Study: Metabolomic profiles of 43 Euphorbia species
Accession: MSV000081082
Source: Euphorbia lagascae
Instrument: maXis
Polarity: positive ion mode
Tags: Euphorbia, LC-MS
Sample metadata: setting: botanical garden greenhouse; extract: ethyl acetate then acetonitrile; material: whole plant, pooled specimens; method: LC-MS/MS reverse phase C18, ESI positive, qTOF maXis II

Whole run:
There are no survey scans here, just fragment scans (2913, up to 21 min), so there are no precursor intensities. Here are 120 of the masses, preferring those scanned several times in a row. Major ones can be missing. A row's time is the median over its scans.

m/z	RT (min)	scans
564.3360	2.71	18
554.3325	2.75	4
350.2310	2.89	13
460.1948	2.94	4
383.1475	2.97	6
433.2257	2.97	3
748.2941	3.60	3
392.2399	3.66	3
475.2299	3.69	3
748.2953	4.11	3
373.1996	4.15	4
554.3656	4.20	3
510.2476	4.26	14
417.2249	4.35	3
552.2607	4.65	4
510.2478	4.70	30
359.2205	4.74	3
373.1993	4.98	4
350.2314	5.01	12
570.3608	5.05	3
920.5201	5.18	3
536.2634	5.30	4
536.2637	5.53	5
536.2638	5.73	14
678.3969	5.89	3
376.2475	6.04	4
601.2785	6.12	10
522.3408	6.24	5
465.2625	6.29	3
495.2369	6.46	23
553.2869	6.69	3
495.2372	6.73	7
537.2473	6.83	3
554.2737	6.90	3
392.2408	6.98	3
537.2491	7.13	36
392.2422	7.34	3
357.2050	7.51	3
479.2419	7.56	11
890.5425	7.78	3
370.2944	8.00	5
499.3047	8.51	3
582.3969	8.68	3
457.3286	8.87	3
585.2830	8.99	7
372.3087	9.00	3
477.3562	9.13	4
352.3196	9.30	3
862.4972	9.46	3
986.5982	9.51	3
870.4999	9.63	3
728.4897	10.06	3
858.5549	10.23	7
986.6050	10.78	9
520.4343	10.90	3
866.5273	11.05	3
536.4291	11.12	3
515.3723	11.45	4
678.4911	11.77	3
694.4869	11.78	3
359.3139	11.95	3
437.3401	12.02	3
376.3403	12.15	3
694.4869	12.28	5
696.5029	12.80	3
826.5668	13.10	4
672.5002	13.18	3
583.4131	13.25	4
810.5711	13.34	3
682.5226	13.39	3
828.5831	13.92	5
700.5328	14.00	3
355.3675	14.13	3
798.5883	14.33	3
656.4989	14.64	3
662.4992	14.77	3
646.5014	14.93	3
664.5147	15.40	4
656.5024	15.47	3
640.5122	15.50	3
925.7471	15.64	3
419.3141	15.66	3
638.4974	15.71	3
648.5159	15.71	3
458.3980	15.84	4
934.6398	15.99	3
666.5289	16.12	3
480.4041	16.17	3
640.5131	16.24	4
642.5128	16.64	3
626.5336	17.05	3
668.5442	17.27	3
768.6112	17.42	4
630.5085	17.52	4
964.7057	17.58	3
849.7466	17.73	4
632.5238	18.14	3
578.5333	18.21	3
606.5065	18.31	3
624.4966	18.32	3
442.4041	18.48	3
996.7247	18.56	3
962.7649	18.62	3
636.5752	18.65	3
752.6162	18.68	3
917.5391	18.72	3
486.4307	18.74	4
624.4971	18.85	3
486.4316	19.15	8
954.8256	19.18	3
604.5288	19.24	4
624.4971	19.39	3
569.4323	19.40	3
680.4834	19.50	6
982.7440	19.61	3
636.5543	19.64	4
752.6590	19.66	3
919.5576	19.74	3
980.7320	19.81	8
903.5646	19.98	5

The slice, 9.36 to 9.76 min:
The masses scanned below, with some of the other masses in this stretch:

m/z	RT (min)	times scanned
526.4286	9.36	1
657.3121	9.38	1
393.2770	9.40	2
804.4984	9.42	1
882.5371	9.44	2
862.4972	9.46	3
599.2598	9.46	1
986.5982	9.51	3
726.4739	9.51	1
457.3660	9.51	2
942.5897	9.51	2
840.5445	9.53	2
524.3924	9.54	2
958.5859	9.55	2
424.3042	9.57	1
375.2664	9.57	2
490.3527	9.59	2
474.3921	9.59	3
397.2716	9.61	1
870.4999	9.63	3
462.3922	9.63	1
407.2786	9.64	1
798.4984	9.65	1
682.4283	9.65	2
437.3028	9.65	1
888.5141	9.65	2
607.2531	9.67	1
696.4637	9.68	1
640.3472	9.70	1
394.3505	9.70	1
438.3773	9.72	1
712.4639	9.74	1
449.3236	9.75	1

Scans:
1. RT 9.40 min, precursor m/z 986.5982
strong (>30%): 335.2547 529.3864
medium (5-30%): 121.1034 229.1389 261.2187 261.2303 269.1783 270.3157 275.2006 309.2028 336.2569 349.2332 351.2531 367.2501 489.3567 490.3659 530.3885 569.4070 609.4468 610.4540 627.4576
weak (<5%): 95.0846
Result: Ion formula probably C51H88NO17+. Estimated probability 0.64.
Annotated peaks:
627.4576 C39H63O6+
609.4468 C39H61O5+
490.3659 C33H48NO2+
489.3567 C33H47NO2+•
349.2332 C21H33O4+
335.2547 C21H35O3+
309.2028 C18H29O4+
261.2187 C18H29O+
95.0846 C7H11+

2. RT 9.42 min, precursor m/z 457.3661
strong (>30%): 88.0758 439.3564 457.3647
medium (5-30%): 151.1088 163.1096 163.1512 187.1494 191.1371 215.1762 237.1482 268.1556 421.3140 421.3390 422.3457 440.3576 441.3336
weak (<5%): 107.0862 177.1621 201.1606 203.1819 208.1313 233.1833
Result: Ion formula C30H49O3+; adduct and structure open.

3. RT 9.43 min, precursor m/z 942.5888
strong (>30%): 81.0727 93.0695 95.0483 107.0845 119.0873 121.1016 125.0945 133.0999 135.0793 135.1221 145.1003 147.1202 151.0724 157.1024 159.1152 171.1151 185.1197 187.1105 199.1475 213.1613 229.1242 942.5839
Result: Low-mass fragments fit 171.1151 C13H15+, 159.1152 C12H15+, 145.1003 C11H13+, 107.0845 C8H11+, 93.0695 C7H9+. Formula: undetermined. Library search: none.

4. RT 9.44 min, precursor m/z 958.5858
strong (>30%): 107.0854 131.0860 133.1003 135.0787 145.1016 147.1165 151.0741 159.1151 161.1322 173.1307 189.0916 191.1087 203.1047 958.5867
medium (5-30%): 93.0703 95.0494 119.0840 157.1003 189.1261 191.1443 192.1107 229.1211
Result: Ion formula probably C53H84NO14+. Estimated probability 0.88.
Annotated peaks:
958.5867 C53H84NO14+ (precursor)
229.1211 C15H17O2+
203.1047 C13H15O2+
189.1261 C13H17O+
173.1307 C13H17+
159.1151 C12H15+
157.1003 C12H13+
151.0741 C9H11O2+
135.0787 C9H11O+
119.0840 C9H11+
107.0854 C8H11+

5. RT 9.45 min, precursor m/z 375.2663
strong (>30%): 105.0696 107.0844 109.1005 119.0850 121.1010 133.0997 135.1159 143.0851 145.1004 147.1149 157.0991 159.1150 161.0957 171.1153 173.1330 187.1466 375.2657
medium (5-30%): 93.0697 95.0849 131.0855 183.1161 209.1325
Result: Ion formula probably C27H35O+. Estimated probability 0.74.
Annotated peaks:
375.2657 C27H35O+ (precursor)
187.1466 C14H19+ (loss of C13H16O)
183.1161 C14H15+ (loss of C13H20O)
171.1153 C13H15+
161.0957 C11H13O+
159.1150 C12H15+
157.0991 C12H13+
145.1004 C11H13+
143.0851 C11H11+
119.0850 C9H11+
109.1005 C8H13+
107.0844 C8H11+
105.0696 C8H9+
95.0849 C7H11+
93.0697 C7H9+
Ranked candidates:
0.13 3-hydroxy-10'-apo-alpha-carotenal, CC(C=CC=O)=CC=CC=C(C)C=CC=C(C)C=CC1C(C)=CC(O)CC1(C)C as [M+H-H2O]+
0.09 CC(C=CC=O)=CC=CC=C(C)C=CC=C(C)C=CC1C(C)=CC=CC1(C)C as [M+H]+ (in silico)
0.78 something else

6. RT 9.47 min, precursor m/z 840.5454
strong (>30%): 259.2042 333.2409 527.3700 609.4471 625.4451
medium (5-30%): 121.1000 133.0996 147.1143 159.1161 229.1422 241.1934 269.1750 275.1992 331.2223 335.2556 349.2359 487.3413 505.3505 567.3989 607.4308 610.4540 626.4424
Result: Low-mass fragments fit 159.1161 C12H15+. Formula: undetermined. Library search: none.

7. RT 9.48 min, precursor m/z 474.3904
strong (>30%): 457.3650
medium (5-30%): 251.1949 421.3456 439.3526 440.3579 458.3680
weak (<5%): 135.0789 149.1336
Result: Losses from the precursor: H2O + NH3 to 439.3526. Formula candidates: C30H52NO3+ 0.65. Under C30H52NO3+: fragments: 457.3650 C30H49O3+, 439.3526 C30H47O2+, 421.3456 C30H45O+, 135.0789 C9H11O+. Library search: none.

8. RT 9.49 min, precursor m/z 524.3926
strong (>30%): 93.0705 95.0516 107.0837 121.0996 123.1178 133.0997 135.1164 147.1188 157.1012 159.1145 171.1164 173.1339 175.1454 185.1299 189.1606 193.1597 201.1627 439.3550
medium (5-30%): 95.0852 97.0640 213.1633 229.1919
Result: Low-mass fragments fit 171.1164 C13H15+, 95.0852 C7H11+. Formula: undetermined. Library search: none.

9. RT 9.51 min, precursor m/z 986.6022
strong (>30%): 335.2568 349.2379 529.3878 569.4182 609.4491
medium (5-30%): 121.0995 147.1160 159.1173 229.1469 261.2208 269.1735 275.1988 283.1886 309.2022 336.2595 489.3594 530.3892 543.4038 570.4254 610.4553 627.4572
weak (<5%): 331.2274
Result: Ion formula probably C51H88NO17+. Estimated probability 0.64.
Annotated peaks:
627.4572 C39H63O6+
349.2379 C24H31NO+•
335.2568 C21H35O3+
309.2022 C18H29O4+
283.1886 C16H27O4+
275.1988 C18H27O2+
269.1735 C15H25O4+
261.2208 C18H29O+

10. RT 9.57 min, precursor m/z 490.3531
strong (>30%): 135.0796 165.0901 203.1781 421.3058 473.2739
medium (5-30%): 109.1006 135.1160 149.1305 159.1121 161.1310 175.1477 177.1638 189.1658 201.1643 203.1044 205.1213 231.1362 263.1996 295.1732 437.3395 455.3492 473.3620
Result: Likely formula C29H44O5 ([M+NH4]+, ion C29H48NO5+). Estimated probability 0.93.
Annotated peaks:
263.1996 C17H27O2+
231.1362 C15H19O2+
205.1213 C13H17O2+
203.1781 C15H23+
203.1044 C13H15O2+
175.1477 C13H19+
165.0901 C10H13O2+
135.0796 C9H11O+
109.1006 C8H13+

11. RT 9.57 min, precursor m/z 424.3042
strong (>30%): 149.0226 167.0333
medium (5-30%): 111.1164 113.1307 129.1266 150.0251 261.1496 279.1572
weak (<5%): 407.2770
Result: Likely formula C24H38O5 ([M+NH4]+, ion C24H42NO5+). Estimated probability 0.98. Likely class: Benzene and substituted derivatives.
Annotated peaks:
407.2770 C24H39O5+ (loss of NH3)
279.1572 C16H23O4+ (loss of C8H19NO)
167.0333 C8H7O4+
149.0226 C8H5O3+
129.1266 C8H17O+
113.1307 C8H17+
111.1164 C8H15+

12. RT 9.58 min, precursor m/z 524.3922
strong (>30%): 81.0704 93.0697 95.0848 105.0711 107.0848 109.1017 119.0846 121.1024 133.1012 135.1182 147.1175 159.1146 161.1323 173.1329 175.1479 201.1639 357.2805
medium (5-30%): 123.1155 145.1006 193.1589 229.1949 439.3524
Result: Low-mass fragments fit 145.1006 C11H13+, 123.1155 C9H15+, 119.0846 C9H11+, 107.0848 C8H11+, 95.0848 C7H11+, 93.0697 C7H9+. Formula: undetermined. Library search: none.

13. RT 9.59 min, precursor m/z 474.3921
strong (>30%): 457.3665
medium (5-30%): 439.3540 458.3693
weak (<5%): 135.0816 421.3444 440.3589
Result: Ion formula C30H52NO3+; adduct and structure open. Estimated probability 1.00.
Annotated peaks:
457.3665 C30H49O3+ (loss of NH3)
439.3540 C30H47O2+ (loss of H2O + NH3)
421.3444 C30H45O+ (loss of 2 H2O + NH3)

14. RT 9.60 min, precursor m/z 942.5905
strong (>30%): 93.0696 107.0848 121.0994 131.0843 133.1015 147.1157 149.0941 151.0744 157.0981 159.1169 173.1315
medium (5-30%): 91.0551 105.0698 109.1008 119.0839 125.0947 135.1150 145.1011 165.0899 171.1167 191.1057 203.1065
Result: Low-mass fragments fit 173.1315 C13H17+, 131.0843 C10H11+, 119.0839 C9H11+, 109.1008 C8H13+, 107.0848 C8H11+, 105.0698 C8H9+, 93.0696 C7H9+. Formula: undetermined. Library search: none.

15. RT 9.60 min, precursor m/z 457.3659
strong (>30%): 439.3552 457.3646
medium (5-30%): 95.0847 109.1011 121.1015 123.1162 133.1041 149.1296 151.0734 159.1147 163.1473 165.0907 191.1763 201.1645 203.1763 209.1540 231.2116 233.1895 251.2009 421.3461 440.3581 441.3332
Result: Likely formula C30H48O3 ([M+H]+, ion C30H49O3+). Estimated probability 0.87.
Annotated peaks:
457.3646 C30H49O3+ (precursor)
441.3332 C29H45O3+ (loss of CH4)
439.3552 C30H47O2+ (loss of H2O)
233.1895 C16H25O+
165.0907 C10H13O2+
163.1473 C12H19+
159.1147 C12H15+
151.0734 C9H11O2+
123.1162 C9H15+
109.1011 C8H13+
95.0847 C7H11+

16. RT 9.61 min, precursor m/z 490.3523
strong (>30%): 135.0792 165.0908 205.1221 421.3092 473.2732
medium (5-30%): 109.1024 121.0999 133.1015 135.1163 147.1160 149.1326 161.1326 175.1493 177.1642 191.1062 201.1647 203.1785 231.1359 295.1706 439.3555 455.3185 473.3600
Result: Likely formula C29H44O5 ([M+NH4]+, ion C29H48NO5+).

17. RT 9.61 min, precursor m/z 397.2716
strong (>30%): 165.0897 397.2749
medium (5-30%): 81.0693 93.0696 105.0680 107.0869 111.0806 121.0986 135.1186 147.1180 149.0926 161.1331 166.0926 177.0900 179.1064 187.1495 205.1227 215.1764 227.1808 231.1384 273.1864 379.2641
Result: Low-mass fragments fit 93.0696 C7H9+, 81.0693 C6H9+. Formula: undetermined. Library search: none.

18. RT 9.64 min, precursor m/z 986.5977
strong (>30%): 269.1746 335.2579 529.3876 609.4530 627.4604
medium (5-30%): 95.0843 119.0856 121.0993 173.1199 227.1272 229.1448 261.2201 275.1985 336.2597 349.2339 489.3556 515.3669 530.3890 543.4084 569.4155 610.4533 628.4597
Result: Ion formula probably C51H88NO17+. Estimated probability 0.64.
Annotated peaks:
628.4597 C31H66NO11+
610.4533 C39H62O5+•
609.4530 C32H65O10+
569.4155 C36H57O5+
515.3669 C32H51O5+
489.3556 C30H49O5+
349.2339 C21H33O4+
335.2579 C24H33N+•
275.1985 C18H27O2+
269.1746 C18H23NO+•
261.2201 C18H29O+
229.1448 C15H19NO+•
227.1272 C12H19O4+
95.0843 C7H11+

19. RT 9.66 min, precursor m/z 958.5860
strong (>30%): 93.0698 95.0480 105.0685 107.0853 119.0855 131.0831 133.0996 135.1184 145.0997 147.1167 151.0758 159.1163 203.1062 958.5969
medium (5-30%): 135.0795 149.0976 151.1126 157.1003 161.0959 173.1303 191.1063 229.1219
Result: Ion formula probably C53H84NO14+.

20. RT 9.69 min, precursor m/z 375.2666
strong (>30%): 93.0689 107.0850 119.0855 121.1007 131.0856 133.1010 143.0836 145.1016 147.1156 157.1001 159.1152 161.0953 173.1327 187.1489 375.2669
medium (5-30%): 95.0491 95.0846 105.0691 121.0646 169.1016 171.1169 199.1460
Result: Ion formula probably C27H35O+. Estimated probability 0.74.
Annotated peaks:
375.2669 C27H35O+ (precursor)
199.1460 C15H19+ (loss of C12H16O)
161.0953 C11H13O+
159.1152 C12H15+
157.1001 C12H13+
143.0836 C11H11+
121.0646 C8H9O+
119.0855 C9H11+
107.0850 C8H11+
105.0691 C8H9+
95.0846 C7H11+
95.0491 C6H7O+
93.0689 C7H9+
Ranked candidates:
0.13 3-hydroxy-10'-apo-alpha-carotenal, CC(C=CC=O)=CC=CC=C(C)C=CC=C(C)C=CC1C(C)=CC(O)CC1(C)C as [M+H-H2O]+
0.09 CC(C=CC=O)=CC=CC=C(C)C=CC=C(C)C=CC1C(C)=CC=CC1(C)C as [M+H]+ (in silico)
0.78 something else

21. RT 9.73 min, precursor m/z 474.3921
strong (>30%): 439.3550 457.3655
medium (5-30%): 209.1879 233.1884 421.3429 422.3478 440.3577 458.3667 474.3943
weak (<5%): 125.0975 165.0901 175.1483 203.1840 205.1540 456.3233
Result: Likely formula C30H48O3 ([M+NH4]+, ion C30H52NO3+). Estimated probability 0.94.
Annotated peaks:
474.3943 C30H52NO3+ (precursor)
457.3655 C30H49O3+ (loss of NH3)
439.3550 C30H47O2+ (loss of H2O + NH3)
421.3429 C30H45O+ (loss of 2 H2O + NH3)
233.1884 C16H25O+
209.1879 C14H25O+
165.0901 C10H13O2+

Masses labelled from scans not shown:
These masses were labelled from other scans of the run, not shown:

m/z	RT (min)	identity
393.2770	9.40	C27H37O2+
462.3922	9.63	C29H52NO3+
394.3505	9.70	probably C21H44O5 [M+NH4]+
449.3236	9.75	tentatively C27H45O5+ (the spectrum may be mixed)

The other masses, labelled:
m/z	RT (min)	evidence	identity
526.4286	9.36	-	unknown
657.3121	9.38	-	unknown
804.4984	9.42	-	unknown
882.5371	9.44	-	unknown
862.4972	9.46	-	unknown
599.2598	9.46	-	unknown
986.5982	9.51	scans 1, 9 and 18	tentatively C51H88NO17+
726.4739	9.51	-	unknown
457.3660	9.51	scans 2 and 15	probably C30H48O3 [M+H]+
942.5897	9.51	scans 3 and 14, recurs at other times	unknown (perhaps background, or a peak's tail)
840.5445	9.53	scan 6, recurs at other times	unknown (perhaps background, or a peak's tail)
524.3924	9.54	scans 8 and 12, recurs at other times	unknown (perhaps background, or a peak's tail)
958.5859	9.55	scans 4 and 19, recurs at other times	tentatively C53H84NO14+ (perhaps background, or a peak's tail)
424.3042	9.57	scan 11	probably C24H38O5 [M+NH4]+
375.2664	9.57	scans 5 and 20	tentatively C27H35O+
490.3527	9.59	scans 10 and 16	probably C29H44O5 [M+NH4]+
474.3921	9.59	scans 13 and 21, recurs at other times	probably C30H48O3 [M+NH4]+ (perhaps background, or a peak's tail)
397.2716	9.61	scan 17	unknown
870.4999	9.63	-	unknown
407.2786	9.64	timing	probably [M+H]+ of the molecule that gives 424.3042 (C24H38O5)
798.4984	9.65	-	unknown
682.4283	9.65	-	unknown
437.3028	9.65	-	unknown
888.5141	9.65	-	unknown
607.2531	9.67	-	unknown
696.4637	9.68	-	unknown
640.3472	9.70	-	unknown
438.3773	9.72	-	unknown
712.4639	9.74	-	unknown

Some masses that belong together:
- At 9.57 min, 2 masses probably come from one molecule, C24H38O5: 424.3042 [M+NH4]+ and 407.2786 [M+H]+.